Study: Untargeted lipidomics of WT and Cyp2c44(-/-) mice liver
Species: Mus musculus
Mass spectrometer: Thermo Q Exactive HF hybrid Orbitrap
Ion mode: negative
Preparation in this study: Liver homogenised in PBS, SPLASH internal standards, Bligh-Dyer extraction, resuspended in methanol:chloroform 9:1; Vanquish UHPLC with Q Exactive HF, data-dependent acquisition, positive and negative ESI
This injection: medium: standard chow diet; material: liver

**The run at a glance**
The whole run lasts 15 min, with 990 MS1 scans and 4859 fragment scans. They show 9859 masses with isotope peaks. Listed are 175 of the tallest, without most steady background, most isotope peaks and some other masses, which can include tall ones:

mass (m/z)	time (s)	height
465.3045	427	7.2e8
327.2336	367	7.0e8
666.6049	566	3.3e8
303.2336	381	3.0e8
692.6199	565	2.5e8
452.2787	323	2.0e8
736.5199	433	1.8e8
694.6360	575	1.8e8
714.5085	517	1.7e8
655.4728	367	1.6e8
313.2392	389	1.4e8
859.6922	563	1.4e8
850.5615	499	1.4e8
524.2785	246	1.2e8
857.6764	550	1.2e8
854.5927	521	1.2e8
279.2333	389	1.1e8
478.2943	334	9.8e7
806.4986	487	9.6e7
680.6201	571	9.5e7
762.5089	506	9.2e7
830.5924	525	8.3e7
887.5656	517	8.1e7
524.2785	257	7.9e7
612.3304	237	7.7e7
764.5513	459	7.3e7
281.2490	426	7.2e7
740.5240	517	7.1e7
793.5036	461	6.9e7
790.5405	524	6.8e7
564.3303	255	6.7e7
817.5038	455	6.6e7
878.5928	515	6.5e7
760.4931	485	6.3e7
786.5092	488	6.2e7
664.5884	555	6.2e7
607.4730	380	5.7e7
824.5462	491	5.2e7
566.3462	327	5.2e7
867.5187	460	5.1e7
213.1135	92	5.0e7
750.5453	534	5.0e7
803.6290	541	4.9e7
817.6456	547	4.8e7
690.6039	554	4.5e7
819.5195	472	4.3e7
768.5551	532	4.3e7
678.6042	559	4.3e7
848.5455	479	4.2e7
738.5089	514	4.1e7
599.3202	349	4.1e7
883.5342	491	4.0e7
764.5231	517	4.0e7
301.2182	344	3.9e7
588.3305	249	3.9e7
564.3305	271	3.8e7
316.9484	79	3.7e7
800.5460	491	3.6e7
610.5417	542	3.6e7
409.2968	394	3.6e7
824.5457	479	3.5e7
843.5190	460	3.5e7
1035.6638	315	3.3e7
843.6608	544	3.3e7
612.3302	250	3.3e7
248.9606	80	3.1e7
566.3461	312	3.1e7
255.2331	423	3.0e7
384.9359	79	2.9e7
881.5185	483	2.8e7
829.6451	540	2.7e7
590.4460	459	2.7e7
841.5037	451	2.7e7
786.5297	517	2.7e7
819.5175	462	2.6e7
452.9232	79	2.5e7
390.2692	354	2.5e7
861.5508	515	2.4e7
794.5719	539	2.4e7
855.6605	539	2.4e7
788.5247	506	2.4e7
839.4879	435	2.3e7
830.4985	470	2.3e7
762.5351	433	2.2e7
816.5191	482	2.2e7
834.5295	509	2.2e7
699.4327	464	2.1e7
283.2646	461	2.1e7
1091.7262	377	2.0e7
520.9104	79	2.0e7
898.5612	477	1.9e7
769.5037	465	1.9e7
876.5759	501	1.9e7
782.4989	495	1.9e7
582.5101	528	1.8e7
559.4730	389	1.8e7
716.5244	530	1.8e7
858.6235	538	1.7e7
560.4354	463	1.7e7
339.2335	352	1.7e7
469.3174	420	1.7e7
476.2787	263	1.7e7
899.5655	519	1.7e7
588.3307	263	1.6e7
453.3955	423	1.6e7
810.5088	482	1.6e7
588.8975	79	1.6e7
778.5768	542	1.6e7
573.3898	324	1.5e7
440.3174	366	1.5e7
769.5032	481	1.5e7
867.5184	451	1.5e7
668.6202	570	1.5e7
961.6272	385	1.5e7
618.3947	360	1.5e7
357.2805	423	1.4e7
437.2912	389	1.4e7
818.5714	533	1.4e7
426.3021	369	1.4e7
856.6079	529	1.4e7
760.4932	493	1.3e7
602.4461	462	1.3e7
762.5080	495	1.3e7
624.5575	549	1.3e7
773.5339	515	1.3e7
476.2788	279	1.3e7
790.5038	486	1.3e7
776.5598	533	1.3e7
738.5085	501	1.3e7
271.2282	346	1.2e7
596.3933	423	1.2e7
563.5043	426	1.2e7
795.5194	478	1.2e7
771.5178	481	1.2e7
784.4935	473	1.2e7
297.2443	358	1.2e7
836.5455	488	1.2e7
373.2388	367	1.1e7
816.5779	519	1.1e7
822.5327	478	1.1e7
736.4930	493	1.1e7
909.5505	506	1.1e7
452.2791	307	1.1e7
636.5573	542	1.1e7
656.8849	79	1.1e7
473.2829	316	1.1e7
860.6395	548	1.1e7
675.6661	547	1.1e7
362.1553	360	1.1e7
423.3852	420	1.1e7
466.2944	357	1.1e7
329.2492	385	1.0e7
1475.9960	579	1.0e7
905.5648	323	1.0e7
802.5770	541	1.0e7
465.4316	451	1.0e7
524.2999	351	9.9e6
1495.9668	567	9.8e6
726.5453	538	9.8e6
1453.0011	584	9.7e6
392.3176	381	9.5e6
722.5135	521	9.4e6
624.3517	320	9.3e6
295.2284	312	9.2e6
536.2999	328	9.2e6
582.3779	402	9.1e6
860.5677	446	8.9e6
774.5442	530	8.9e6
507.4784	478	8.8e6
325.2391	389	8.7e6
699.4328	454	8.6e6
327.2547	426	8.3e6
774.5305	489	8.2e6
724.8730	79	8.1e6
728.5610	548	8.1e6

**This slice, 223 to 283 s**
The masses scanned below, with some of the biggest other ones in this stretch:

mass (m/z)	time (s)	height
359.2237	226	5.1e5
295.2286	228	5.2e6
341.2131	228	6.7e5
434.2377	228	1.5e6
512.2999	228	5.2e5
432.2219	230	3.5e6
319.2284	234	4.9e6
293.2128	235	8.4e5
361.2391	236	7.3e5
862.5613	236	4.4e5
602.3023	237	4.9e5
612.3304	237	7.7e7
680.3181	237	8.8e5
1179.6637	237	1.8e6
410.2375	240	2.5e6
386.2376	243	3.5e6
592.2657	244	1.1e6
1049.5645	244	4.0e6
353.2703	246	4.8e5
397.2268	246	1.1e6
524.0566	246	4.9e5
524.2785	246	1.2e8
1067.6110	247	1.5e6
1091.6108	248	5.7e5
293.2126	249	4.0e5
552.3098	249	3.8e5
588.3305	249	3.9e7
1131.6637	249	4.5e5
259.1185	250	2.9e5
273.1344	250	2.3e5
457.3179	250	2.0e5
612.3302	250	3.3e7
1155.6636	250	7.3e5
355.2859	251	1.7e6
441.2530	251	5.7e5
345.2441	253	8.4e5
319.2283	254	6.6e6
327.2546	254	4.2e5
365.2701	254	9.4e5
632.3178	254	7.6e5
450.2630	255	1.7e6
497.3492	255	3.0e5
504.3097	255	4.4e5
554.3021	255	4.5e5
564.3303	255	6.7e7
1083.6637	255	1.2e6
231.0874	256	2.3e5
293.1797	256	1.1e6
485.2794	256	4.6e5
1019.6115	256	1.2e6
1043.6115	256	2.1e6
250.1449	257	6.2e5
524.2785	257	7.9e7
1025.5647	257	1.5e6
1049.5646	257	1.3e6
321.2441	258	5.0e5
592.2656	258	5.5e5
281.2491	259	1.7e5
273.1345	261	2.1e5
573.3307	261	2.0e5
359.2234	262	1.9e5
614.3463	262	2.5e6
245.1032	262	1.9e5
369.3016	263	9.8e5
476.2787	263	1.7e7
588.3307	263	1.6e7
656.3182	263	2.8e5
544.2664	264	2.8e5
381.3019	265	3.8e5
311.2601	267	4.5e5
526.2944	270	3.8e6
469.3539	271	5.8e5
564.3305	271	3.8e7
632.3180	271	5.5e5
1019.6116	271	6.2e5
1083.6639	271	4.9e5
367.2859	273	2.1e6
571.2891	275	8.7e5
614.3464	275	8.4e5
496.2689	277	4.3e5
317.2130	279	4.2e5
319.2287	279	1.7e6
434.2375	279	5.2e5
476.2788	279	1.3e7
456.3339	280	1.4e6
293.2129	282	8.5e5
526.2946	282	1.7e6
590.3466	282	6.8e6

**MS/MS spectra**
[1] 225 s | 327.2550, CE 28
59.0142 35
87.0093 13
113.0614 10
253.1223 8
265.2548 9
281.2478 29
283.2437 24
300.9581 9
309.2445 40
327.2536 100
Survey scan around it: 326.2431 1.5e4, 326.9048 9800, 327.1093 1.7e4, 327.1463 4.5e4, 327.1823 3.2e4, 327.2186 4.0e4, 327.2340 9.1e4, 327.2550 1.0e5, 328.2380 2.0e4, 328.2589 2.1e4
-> Ion formula C19H35O4-; adduct and structure open. A better scan would help confirm this. The spectrum may be mixed.

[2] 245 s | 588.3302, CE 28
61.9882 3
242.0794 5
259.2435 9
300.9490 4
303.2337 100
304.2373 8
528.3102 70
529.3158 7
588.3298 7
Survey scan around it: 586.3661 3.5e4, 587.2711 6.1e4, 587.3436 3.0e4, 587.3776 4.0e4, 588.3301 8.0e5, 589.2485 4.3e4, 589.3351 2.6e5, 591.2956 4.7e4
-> LPC 20:4, C28H50NO7P, [M+HCOO]-; lysophosphatidylcholine by its class-specific fragments.
Peaks: 242.0794 C7H17NO6P- | 259.2435 C19H31- | 303.2337 C20H31O2- | 528.3102 C27H47NO7P- (C2H4O2 lost) | 588.3298 C29H51NO9P- (precursor)

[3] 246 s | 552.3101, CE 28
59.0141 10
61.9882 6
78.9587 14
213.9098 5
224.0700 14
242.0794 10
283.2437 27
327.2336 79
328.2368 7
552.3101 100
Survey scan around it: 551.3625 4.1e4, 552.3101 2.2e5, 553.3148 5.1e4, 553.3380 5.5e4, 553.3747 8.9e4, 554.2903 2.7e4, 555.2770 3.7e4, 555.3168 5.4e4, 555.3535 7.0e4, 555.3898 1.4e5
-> Ion C29H47NO7P-, likely [M-H]- of C29H48NO7P; structure open. Confidence 0.95.
Ranked candidates for C29H48NO7P [M-H]-: CCC=CCC=CCC=CCC=CCC=CCC=CCCC(=O)OCC(O)COP(=O)(O)OCCN(C)C (in silico), p=0.13 | none of these, p=0.87
Peaks: 59.0141 C2H3O2- | 78.9587 O3P- | 224.0700 C7H15NO5P- | 242.0794 C7H17NO6P- | 283.2437 C21H31- | 327.2336 C22H31O2- | 552.3101 C29H47NO7P- (precursor)

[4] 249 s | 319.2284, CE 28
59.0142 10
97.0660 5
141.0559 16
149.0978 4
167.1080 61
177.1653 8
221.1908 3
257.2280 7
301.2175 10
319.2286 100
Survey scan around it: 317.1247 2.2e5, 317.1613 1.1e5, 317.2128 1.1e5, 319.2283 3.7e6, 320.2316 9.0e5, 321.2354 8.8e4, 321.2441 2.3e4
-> Ion formula C20H31O3-; adduct and structure open. Confidence 1.00. Likely class: Fatty Acyls.
Peaks: 59.0142 C2H3O2- | 97.0660 C6H9O- | 141.0559 C7H9O3- | 149.0978 C10H13O- | 167.1080 C10H15O2- | 177.1653 C13H21- | 221.1908 C15H25O- (C5H6O2 lost) | 257.2280 C19H29- (CH2O3 lost) | 301.2175 C20H29O2- (H2O lost) | 319.2286 C20H31O3- (precursor)

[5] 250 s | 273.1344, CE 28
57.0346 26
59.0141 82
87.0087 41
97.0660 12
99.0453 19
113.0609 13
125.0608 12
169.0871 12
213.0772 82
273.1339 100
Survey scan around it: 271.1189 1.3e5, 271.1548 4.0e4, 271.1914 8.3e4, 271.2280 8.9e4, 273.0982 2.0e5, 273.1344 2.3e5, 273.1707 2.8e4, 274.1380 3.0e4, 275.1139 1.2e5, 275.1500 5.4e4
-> Ion formula C13H21O6-; adduct and structure open. Confidence 1.00.
Peaks: 57.0346 C3H5O- | 59.0141 C2H3O2- | 87.0087 C3H3O3- | 97.0660 C6H9O- | 99.0453 C5H7O2- | 113.0609 C6H9O2- | 125.0608 C7H9O2- | 169.0871 C9H13O3- | 213.0772 C10H13O5- (C3H8O lost) | 273.1339 C13H21O6- (precursor)

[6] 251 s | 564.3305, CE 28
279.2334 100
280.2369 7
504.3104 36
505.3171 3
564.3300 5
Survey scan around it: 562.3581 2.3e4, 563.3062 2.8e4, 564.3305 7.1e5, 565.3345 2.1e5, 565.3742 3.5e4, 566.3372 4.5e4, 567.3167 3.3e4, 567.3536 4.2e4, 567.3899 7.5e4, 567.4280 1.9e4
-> LPC 18:2, C26H50NO7P, [M+HCOO]-; lysophosphatidylcholine by its class-specific fragments. Double-bond position and branching are not determined.
Peaks: 279.2334 C18H31O2- | 504.3104 C25H47NO7P- (C2H4O2 lost) | 564.3300 C27H51NO9P- (precursor)

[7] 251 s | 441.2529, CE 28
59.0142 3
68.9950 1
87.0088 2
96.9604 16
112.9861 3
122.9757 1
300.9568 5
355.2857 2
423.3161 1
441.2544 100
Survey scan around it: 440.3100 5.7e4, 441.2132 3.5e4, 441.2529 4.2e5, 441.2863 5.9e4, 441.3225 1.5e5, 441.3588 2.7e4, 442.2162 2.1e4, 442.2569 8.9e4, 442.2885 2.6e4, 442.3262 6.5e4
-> Low-mass fragments fit 87.0088 C3H3O3-, 59.0142 C2H3O2-.

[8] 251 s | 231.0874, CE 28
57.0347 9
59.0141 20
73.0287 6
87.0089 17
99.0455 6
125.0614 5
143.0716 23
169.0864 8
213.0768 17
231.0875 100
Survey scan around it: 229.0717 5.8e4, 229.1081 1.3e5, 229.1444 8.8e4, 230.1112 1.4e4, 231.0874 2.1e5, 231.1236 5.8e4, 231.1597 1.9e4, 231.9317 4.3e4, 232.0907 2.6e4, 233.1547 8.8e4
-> Ion formula C10H15O6-; adduct and structure open. Confidence 1.00.
Peaks: 57.0347 C3H5O- | 59.0141 C2H3O2- | 73.0287 C3H5O2- | 87.0089 C3H3O3- | 99.0455 C5H7O2- | 125.0614 C7H9O2- | 143.0716 C7H11O3- (C3H4O3 lost) | 169.0864 C9H13O3- (CH2O3 lost) | 213.0768 C10H13O5- (H2O lost) | 231.0875 C10H15O6- (precursor)

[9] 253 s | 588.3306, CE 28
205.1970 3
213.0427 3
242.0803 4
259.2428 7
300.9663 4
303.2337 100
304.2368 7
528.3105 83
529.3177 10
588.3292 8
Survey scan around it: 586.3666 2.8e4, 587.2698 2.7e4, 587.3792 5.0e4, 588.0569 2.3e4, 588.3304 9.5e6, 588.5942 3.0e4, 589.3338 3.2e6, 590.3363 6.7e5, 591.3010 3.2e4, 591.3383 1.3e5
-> Fragments are those of a lysophosphatidylcholine. Mass fits LPC 20:4, C28H50NO7P, as [M+HCOO]-.
Peaks: 242.0803 C7H17NO6P- | 259.2428 C19H31- | 303.2337 C20H31O2- | 528.3105 C27H47NO7P- (C2H4O2 lost) | 588.3292 C29H51NO9P- (precursor)

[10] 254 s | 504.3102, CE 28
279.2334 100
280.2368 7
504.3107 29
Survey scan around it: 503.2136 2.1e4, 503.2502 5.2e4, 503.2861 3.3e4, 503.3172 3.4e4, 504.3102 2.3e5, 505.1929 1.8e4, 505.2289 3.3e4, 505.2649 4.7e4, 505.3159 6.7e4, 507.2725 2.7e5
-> Comes out with scan 6, whose fragments include this mass, so it may be a piece broken off in the ion source. From this scan alone: Ion C25H47NO7P-, likely [M-H]- of C25H48NO7P; structure open. Confidence 0.99. Likely class: Glycerophospholipids.
Ranked candidates for C25H48NO7P [M-H]-: CCCCCC=CCC=CCCCCCCCC(=O)OCC(O)COP(=O)(O)OCCN(C)C (in silico), p=0.13 | CCCCCC=CCC=CCCCCCCCC(=O)OC(CO)COP(=O)(O)OCCN(C)C, p=0.13 | none of these, p=0.74
Peaks: 279.2334 C18H31O2- | 504.3107 C25H47NO7P- (precursor)

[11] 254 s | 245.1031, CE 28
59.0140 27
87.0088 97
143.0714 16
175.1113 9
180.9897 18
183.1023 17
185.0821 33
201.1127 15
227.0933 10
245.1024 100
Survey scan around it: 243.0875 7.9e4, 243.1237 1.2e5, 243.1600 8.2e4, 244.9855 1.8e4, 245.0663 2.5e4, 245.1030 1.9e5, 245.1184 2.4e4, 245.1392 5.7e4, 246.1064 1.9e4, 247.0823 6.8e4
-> Ion formula C11H17O6-; adduct and structure open. Confidence 1.00.
Peaks: 59.0140 C2H3O2- | 87.0088 C3H3O3- | 143.0714 C7H11O3- | 183.1023 C10H15O3- (CH2O3 lost) | 185.0821 C9H13O4- (C2H4O2 lost) | 201.1127 C10H17O4- (CO2 lost) | 227.0933 C11H15O5- (H2O lost) | 245.1024 C11H17O6- (precursor)

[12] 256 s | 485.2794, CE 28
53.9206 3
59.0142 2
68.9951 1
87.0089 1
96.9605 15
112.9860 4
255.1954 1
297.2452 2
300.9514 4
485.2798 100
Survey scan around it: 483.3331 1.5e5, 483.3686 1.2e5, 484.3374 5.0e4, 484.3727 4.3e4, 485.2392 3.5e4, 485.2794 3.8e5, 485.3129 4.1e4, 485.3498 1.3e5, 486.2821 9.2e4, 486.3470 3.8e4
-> Candidate ion formulas, none certain: C22H45O9S-, score 0.14. Low-mass fragments fit 87.0089 C3H3O3-, 59.0142 C2H3O2-.

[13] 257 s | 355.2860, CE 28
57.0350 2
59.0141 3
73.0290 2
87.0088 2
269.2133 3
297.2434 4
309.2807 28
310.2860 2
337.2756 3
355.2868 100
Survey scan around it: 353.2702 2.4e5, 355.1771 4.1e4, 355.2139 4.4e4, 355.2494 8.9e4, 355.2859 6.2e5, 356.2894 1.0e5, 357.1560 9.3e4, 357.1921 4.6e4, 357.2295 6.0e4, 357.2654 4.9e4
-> Ion formula C21H39O4-; adduct and structure open. Confidence 1.00.
Peaks: 57.0350 C3H5O- | 59.0141 C2H3O2- | 73.0290 C3H5O2- | 87.0088 C3H3O3- | 269.2133 C16H29O3- (C5H10O lost) | 297.2434 C18H33O3- (C3H6O lost) | 309.2807 C20H37O2- (CH2O2 lost) | 337.2756 C21H37O3- (H2O lost) | 355.2868 C21H39O4- (precursor)

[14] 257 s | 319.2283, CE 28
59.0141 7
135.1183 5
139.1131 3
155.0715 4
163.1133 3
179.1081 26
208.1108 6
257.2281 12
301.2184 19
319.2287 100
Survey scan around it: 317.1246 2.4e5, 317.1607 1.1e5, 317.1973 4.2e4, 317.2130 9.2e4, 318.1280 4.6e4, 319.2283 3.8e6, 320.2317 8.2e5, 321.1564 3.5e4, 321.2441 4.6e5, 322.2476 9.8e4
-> C20H32O3, seen as [M-H]-: FA 20:4;O.
Peaks: 59.0141 C2H3O2- | 135.1183 C10H15- | 139.1131 C9H15O- | 163.1133 C11H15O- | 179.1081 C11H15O2- | 208.1108 C12H16O3-• | 257.2281 C19H29- (CH2O3 lost) | 301.2184 C20H29O2- (H2O lost) | 319.2287 C20H31O3- (precursor)

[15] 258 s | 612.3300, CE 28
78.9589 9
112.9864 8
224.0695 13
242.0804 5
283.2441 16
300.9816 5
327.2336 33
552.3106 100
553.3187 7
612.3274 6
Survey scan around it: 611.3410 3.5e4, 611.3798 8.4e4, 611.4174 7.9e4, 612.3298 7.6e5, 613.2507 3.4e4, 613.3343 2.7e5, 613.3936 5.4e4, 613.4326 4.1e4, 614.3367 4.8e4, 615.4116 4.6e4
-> Level 3: LPC 22:6 | C30H50NO7P | [M+HCOO]-. Double-bond position and branching are not determined.
Peaks: 78.9589 O3P- | 224.0695 C7H15NO5P- | 242.0804 C7H17NO6P- | 283.2441 C21H31- | 327.2336 C22H31O2- | 552.3106 C29H47NO7P- (C2H4O2 lost) | 612.3274 C31H51NO9P- (precursor)

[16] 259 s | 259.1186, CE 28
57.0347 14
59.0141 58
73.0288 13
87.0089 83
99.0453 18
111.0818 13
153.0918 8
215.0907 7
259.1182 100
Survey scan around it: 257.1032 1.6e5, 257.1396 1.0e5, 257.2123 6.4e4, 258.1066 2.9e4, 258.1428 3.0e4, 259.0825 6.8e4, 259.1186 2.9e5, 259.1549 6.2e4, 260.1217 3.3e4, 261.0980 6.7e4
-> Ion formula C12H19O6-; adduct and structure open. Confidence 1.00.
Peaks: 57.0347 C3H5O- | 59.0141 C2H3O2- | 73.0288 C3H5O2- | 87.0089 C3H3O3- | 99.0453 C5H7O2- | 111.0818 C7H11O- | 153.0918 C9H13O2- | 259.1182 C12H19O6- (precursor)

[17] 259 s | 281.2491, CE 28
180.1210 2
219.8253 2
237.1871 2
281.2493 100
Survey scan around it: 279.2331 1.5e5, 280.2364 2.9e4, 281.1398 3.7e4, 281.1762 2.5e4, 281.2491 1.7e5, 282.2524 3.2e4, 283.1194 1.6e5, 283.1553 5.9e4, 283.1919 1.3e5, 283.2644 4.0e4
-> A weak lead: FA 18:1, C18H34O2, [M-H]-.

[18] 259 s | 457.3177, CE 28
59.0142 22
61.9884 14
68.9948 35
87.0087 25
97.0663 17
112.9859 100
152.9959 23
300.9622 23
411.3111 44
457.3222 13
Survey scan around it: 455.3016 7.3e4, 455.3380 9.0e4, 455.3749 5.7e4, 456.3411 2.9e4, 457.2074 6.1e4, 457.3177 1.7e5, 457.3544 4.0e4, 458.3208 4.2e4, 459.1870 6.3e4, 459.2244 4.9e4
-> Ion formula probably C25H45O7-. Much of the strong signal is not assigned to this ion.

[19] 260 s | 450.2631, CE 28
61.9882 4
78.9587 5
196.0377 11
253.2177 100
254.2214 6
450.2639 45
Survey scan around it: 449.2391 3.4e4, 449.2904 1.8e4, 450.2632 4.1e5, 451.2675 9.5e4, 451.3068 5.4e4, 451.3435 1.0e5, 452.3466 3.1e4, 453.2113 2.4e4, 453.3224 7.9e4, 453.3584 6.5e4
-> Fragments are those of a lysophosphatidylethanolamine. Mass fits LPE 16:1, C21H42NO7P, as [M-H]-. The chain is known only by its carbons and double bonds.
Peaks: 78.9587 O3P- | 196.0377 C5H11NO5P- | 253.2177 C16H29O2- | 450.2639 C21H41NO7P- (precursor)

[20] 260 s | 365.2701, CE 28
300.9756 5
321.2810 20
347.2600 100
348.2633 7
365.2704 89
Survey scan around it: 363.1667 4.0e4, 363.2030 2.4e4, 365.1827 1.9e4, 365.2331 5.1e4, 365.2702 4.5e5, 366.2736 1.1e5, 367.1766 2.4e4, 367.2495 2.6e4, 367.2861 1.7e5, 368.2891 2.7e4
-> Ion formula C22H37O4-; adduct and structure open. Confidence 1.00.
Peaks: 321.2810 C21H37O2- (CO2 lost) | 347.2600 C22H35O3- (H2O lost) | 365.2704 C22H37O4- (precursor)

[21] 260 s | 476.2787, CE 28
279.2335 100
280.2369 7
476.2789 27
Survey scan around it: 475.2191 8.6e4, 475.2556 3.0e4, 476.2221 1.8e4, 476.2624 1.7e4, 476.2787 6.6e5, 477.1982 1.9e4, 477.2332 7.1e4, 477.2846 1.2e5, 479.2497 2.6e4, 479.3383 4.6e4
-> [M-H]- of LPE 18:2, C23H44NO7P (rule-based lipid annotation). Double-bond position and branching are not determined.
Peaks: 279.2335 C18H31O2- | 476.2789 C23H43NO7P- (precursor)

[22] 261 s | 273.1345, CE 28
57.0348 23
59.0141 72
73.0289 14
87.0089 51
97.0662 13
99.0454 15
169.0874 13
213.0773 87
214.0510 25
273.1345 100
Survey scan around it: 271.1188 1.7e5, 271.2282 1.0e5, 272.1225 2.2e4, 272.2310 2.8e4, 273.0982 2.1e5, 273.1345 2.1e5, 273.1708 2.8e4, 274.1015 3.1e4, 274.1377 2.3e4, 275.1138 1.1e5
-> Ion formula C13H21O6-; adduct and structure open. Confidence 1.00.
Peaks: 57.0348 C3H5O- | 59.0141 C2H3O2- | 73.0289 C3H5O2- | 87.0089 C3H3O3- | 97.0662 C6H9O- | 99.0454 C5H7O2- | 169.0874 C9H13O3- | 213.0773 C10H13O5- (C3H8O lost) | 273.1345 C13H21O6- (precursor)

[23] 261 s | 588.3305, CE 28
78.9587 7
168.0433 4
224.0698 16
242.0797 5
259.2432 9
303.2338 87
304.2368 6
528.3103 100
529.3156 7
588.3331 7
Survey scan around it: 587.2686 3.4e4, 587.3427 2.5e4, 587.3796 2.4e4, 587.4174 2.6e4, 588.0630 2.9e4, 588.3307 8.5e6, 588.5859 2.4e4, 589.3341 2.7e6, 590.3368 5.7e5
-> Lipid: LPC 20:4 (C28H50NO7P, [M+HCOO]-).
Peaks: 78.9587 O3P- | 224.0698 C7H15NO5P- | 242.0797 C7H17NO6P- | 259.2432 C19H31- | 303.2338 C20H31O2- | 528.3103 C27H47NO7P- (C2H4O2 lost) | 588.3331 C29H51NO9P- (precursor)

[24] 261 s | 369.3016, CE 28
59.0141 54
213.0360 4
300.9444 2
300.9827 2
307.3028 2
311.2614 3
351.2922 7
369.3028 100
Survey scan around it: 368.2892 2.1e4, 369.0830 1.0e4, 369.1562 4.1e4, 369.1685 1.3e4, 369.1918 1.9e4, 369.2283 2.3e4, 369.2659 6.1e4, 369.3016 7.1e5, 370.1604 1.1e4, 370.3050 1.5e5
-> Ion formula C22H41O4-; adduct and structure open. A better scan would help confirm this. Confidence 0.97.
Peaks: 59.0141 C2H3O2- | 351.2922 C22H39O3- (H2O lost) | 369.3028 C22H41O4- (precursor)

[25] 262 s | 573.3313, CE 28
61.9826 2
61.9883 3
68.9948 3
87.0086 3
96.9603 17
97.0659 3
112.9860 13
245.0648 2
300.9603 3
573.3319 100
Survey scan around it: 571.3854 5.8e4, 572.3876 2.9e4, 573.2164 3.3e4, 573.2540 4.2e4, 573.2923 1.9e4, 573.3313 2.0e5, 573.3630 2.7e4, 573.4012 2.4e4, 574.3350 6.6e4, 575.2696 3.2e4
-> Low-mass fragments fit 97.0659 C6H9O-, 87.0086 C3H3O3-.

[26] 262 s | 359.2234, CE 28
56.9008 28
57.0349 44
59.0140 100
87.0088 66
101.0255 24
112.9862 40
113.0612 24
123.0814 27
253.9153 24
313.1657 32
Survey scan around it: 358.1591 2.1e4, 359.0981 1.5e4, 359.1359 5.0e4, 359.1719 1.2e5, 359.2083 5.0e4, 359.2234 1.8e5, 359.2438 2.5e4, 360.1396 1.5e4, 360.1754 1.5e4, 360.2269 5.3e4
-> Ion formula C22H31O4-; adduct and structure open. Confidence 0.94.
Peaks: 57.0349 C3H5O- | 59.0140 C2H3O2- | 87.0088 C3H3O3- | 101.0255 C4H5O3- | 113.0612 C6H9O2- | 123.0814 C8H11O-

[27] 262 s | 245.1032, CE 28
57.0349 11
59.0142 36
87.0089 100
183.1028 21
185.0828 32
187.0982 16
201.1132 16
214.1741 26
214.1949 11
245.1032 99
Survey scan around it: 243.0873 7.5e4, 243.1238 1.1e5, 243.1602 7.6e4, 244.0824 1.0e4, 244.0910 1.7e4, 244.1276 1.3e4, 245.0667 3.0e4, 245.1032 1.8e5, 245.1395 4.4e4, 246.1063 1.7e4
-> Ion formula C11H17O6-; adduct and structure open. Confidence 1.00.
Peaks: 57.0349 C3H5O- | 59.0142 C2H3O2- | 87.0089 C3H3O3- | 183.1028 C10H15O3- (CH2O3 lost) | 185.0828 C9H13O4- (C2H4O2 lost) | 187.0982 C9H15O4- (C2H2O2 lost) | 201.1132 C10H17O4- (CO2 lost) | 245.1032 C11H17O6- (precursor)

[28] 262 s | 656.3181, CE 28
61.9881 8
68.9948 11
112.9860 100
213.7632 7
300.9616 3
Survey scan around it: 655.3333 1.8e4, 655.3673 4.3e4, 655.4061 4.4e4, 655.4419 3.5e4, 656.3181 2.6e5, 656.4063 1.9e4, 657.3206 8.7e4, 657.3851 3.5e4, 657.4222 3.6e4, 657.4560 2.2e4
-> Elutes with scan 23, and together they fit one molecule, C28H50NO7P, as [M+HCOO]- there and [M+HCOO+HCOONa]- here. The ion is then C30H52NNaO11P-.
Peaks: 112.9860 C2H2NaO4-

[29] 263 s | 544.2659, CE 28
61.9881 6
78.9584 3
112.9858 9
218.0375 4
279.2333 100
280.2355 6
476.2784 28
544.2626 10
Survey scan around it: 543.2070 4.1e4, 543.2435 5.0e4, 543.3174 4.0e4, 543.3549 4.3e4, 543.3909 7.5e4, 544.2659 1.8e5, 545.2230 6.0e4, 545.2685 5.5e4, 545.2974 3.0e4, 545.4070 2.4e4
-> Comes out with scan 21, and the two masses fit one molecule, C23H44NO7P, as [M-H]- there and [M-H+HCOONa]- here. Probably LPE 18:2, C23H44NO7P, as [M-H+HCOONa]-. This ion alone may not settle the call. Confidence 0.77.
Peaks: 112.9858 C2H2NaO4- | 279.2333 C18H31O2- | 544.2626 C24H44NNaO9P- (precursor)

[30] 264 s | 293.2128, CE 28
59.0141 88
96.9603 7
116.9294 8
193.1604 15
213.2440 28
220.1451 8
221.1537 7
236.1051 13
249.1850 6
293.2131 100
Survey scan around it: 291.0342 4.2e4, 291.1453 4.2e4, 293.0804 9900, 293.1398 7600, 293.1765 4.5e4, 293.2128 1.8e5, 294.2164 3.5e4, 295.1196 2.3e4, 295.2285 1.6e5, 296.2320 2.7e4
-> A weak lead: FA 18:3;O, C18H30O3, [M-H]-. A better scan would help confirm this. Confidence 0.67.
Peaks: 59.0141 C2H3O2- | 193.1604 C13H21O- | 293.2131 C18H29O3- (precursor)

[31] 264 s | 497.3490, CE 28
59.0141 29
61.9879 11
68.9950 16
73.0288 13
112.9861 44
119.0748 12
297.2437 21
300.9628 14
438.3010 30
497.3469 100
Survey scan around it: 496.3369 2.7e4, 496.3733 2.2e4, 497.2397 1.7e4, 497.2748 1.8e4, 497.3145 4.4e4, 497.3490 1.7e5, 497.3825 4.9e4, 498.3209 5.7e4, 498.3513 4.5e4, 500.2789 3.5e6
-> Ion formula probably C28H49O7-. This ion alone may not settle the call.

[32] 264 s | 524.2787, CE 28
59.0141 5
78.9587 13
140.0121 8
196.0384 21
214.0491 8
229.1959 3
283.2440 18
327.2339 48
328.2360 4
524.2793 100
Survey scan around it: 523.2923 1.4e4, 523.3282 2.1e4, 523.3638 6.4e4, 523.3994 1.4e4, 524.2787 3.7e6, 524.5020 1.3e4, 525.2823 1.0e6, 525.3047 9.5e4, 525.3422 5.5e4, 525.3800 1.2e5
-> Level 3: LPE 22:6 | C27H44NO7P | [M-H]-.
Peaks: 59.0141 C2H3O2- | 78.9587 O3P- | 140.0121 C2H7NO4P- | 196.0384 C5H11NO5P- | 214.0491 C5H13NO6P- | 229.1959 C17H25- | 283.2440 C21H31- | 327.2339 C22H31O2- | 524.2793 C27H43NO7P- (precursor)

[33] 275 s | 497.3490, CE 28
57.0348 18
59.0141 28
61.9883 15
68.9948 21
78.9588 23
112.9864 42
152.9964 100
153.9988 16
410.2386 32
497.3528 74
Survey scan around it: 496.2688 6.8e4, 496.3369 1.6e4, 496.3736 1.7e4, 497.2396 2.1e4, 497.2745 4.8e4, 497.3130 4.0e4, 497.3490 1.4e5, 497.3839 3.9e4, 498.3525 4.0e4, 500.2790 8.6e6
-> Low-mass fragments fit 59.0141 C2H3O2-, 57.0348 C3H5O-. The spectrum may be mixed.

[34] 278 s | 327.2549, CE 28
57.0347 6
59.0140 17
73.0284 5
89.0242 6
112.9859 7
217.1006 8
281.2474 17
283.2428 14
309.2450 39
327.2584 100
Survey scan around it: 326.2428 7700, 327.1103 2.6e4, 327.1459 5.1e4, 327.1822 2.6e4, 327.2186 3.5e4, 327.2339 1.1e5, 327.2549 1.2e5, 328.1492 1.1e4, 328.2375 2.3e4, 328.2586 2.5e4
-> Losses from the precursor: H2O to 309.2450. Low-mass fragments fit 89.0242 C3H5O3-, 59.0140 C2H3O2-, 57.0347 C3H5O-. The spectrum may be mixed.

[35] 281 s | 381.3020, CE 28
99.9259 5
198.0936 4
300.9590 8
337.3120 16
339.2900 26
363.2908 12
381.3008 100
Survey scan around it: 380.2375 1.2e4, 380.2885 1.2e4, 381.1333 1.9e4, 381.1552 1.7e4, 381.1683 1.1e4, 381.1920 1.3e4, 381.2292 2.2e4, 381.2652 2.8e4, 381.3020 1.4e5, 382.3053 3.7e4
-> Ion C23H41O4-, likely [M-H]- of C23H42O4; structure open. Confidence 0.98.
Peaks: 337.3120 C22H41O2- (CO2 lost) | 339.2900 C21H39O3- (C2H2O lost) | 363.2908 C23H39O3- (H2O lost) | 381.3008 C23H41O4- (precursor)

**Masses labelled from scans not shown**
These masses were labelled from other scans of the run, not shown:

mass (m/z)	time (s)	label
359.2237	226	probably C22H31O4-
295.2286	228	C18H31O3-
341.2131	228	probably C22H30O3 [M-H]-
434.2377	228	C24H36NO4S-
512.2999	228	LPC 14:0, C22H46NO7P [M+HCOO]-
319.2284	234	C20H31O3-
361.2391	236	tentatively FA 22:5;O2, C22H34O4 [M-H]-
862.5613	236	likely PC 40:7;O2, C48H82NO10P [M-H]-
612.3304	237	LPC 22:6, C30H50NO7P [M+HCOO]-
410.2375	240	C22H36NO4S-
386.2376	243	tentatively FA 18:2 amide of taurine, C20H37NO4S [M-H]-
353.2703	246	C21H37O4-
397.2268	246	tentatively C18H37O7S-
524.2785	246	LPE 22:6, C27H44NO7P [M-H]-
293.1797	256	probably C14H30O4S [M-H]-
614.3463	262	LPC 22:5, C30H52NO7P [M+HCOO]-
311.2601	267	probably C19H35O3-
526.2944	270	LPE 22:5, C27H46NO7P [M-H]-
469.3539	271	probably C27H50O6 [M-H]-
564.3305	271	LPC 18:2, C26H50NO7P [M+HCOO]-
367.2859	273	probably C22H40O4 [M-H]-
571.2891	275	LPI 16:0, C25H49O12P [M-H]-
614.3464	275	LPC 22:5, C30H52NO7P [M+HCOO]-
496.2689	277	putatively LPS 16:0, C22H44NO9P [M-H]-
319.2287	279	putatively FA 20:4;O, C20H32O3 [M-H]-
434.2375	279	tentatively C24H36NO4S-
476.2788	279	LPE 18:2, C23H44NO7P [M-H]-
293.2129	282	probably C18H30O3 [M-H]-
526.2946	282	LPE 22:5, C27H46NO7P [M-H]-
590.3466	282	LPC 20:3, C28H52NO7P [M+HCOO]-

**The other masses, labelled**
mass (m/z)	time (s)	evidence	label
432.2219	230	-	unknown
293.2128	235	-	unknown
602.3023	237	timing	probably [M+Cl]- of the molecule that gives 612.3304 (LPC 22:6)
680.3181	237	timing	probably [M+HCOO+HCOONa]- of the molecule that gives 612.3304 (LPC 22:6)
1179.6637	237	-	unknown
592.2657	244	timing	probably [M-H+HCOONa]- of the molecule that gives 524.2785 (LPE 22:6)
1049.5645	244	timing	probably [2M-H]- of the molecule that gives 524.2785 (LPE 22:6)
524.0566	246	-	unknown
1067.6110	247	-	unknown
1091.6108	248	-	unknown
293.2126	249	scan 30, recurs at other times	tentatively FA 18:3;O, C18H30O3 [M-H]- (perhaps background, or a peak's tail)
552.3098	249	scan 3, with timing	C29H47NO7P-, probably an in-source fragment of the molecule that gives 612.3302 (LPC 22:6)
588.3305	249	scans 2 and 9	LPC 20:4, C28H50NO7P [M+HCOO]-
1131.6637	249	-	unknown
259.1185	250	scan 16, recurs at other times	C12H19O6- (perhaps background, or a peak's tail)
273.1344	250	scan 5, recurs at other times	C13H21O6- (perhaps background, or a peak's tail)
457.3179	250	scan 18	tentatively C25H45O7- (the spectrum may be mixed)
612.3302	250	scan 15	LPC 22:6, C30H50NO7P [M+HCOO]-
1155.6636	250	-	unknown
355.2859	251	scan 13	C21H39O4-
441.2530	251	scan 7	unknown
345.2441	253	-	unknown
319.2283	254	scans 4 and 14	putatively FA 20:4;O, C20H32O3 [M-H]-
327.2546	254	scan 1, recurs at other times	probably C19H35O4- (the spectrum may be mixed) (perhaps background, or a peak's tail)
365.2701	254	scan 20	C22H37O4-
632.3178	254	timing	probably [M+HCOO+HCOONa]- of the molecule that gives 564.3303 (LPC 18:2)
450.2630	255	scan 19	LPE 16:1, C21H42NO7P [M-H]-
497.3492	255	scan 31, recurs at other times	tentatively C28H49O7- (perhaps background, or a peak's tail)
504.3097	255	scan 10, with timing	C25H47NO7P-, probably an in-source fragment of the molecule that gives 564.3303 (LPC 18:2)
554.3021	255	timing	probably [M+Cl]- of the molecule that gives 564.3303 (LPC 18:2)
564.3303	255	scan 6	LPC 18:2, C26H50NO7P [M+HCOO]-
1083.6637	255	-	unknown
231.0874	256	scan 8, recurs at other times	C10H15O6- (perhaps background, or a peak's tail)
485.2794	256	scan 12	unknown
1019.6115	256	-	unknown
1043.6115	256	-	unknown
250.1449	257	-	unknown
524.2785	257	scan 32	LPE 22:6, C27H44NO7P [M-H]-
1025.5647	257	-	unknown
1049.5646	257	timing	probably [2M-H]- of the molecule that gives 524.2785 (LPE 22:6)
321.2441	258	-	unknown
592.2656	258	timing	probably [M-H+HCOONa]- of the molecule that gives 524.2785 (LPE 22:6)
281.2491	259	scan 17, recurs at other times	tentatively FA 18:1, C18H34O2 [M-H]- (perhaps background, or a peak's tail)
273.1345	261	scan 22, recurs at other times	C13H21O6- (perhaps background, or a peak's tail)
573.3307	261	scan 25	unknown
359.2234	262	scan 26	C22H31O4-
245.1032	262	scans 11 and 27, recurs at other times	C11H17O6- (perhaps background, or a peak's tail)
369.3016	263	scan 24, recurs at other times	probably C22H41O4- (perhaps background, or a peak's tail)
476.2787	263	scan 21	LPE 18:2, C23H44NO7P [M-H]-
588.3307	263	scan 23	LPC 20:4, C28H50NO7P [M+HCOO]-
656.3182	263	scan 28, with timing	probably [M+HCOO+HCOONa]- of the molecule that gives 588.3307 (LPC 20:4)
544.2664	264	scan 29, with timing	probably [M-H+HCOONa]- of the molecule that gives 476.2787 (LPE 18:2)
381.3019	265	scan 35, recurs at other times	probably C23H42O4 [M-H]- (perhaps background, or a peak's tail)
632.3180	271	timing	probably [M+HCOO+HCOONa]- of the molecule that gives 564.3305 (LPC 18:2)
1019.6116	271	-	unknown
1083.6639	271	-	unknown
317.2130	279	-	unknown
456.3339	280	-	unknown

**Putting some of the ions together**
- At 237 s, 3 masses probably come from one molecule, LPC 22:6 (C30H50NO7P): 612.3304 [M+HCOO]-, 602.3023 [M+Cl]- and 680.3181 [M+HCOO+HCOONa]-.
- At 246 s, 3 masses probably come from one molecule, LPE 22:6 (C27H44NO7P): 524.2785 [M-H]-, 592.2657 [M-H+HCOONa]- and 1049.5645 [2M-H]-.
- At 250 s, 2 masses probably come from one molecule, LPC 22:6 (C30H50NO7P): 612.3302 [M+HCOO]- and 552.3098 fragment.
- At 255 s, 4 masses probably come from one molecule, LPC 18:2 (C26H50NO7P): 564.3303 [M+HCOO]-, 554.3021 [M+Cl]-, 632.3178 [M+HCOO+HCOONa]- and 504.3097 fragment.
- At 257 s, 3 masses probably come from one molecule, LPE 22:6 (C27H44NO7P): 524.2785 [M-H]-, 592.2656 [M-H+HCOONa]- and 1049.5646 [2M-H]-.
- At 263 s, 2 masses probably come from one molecule, LPE 18:2 (C23H44NO7P): 476.2787 [M-H]- and 544.2664 [M-H+HCOONa]-.
- At 263 s, 2 masses probably come from one molecule, LPC 20:4 (C28H50NO7P): 588.3307 [M+HCOO]- and 656.3182 [M+HCOO+HCOONa]-.
- At 271 s, 2 masses probably come from one molecule, LPC 18:2 (C26H50NO7P): 564.3305 [M+HCOO]- and 632.3180 [M+HCOO+HCOONa]-.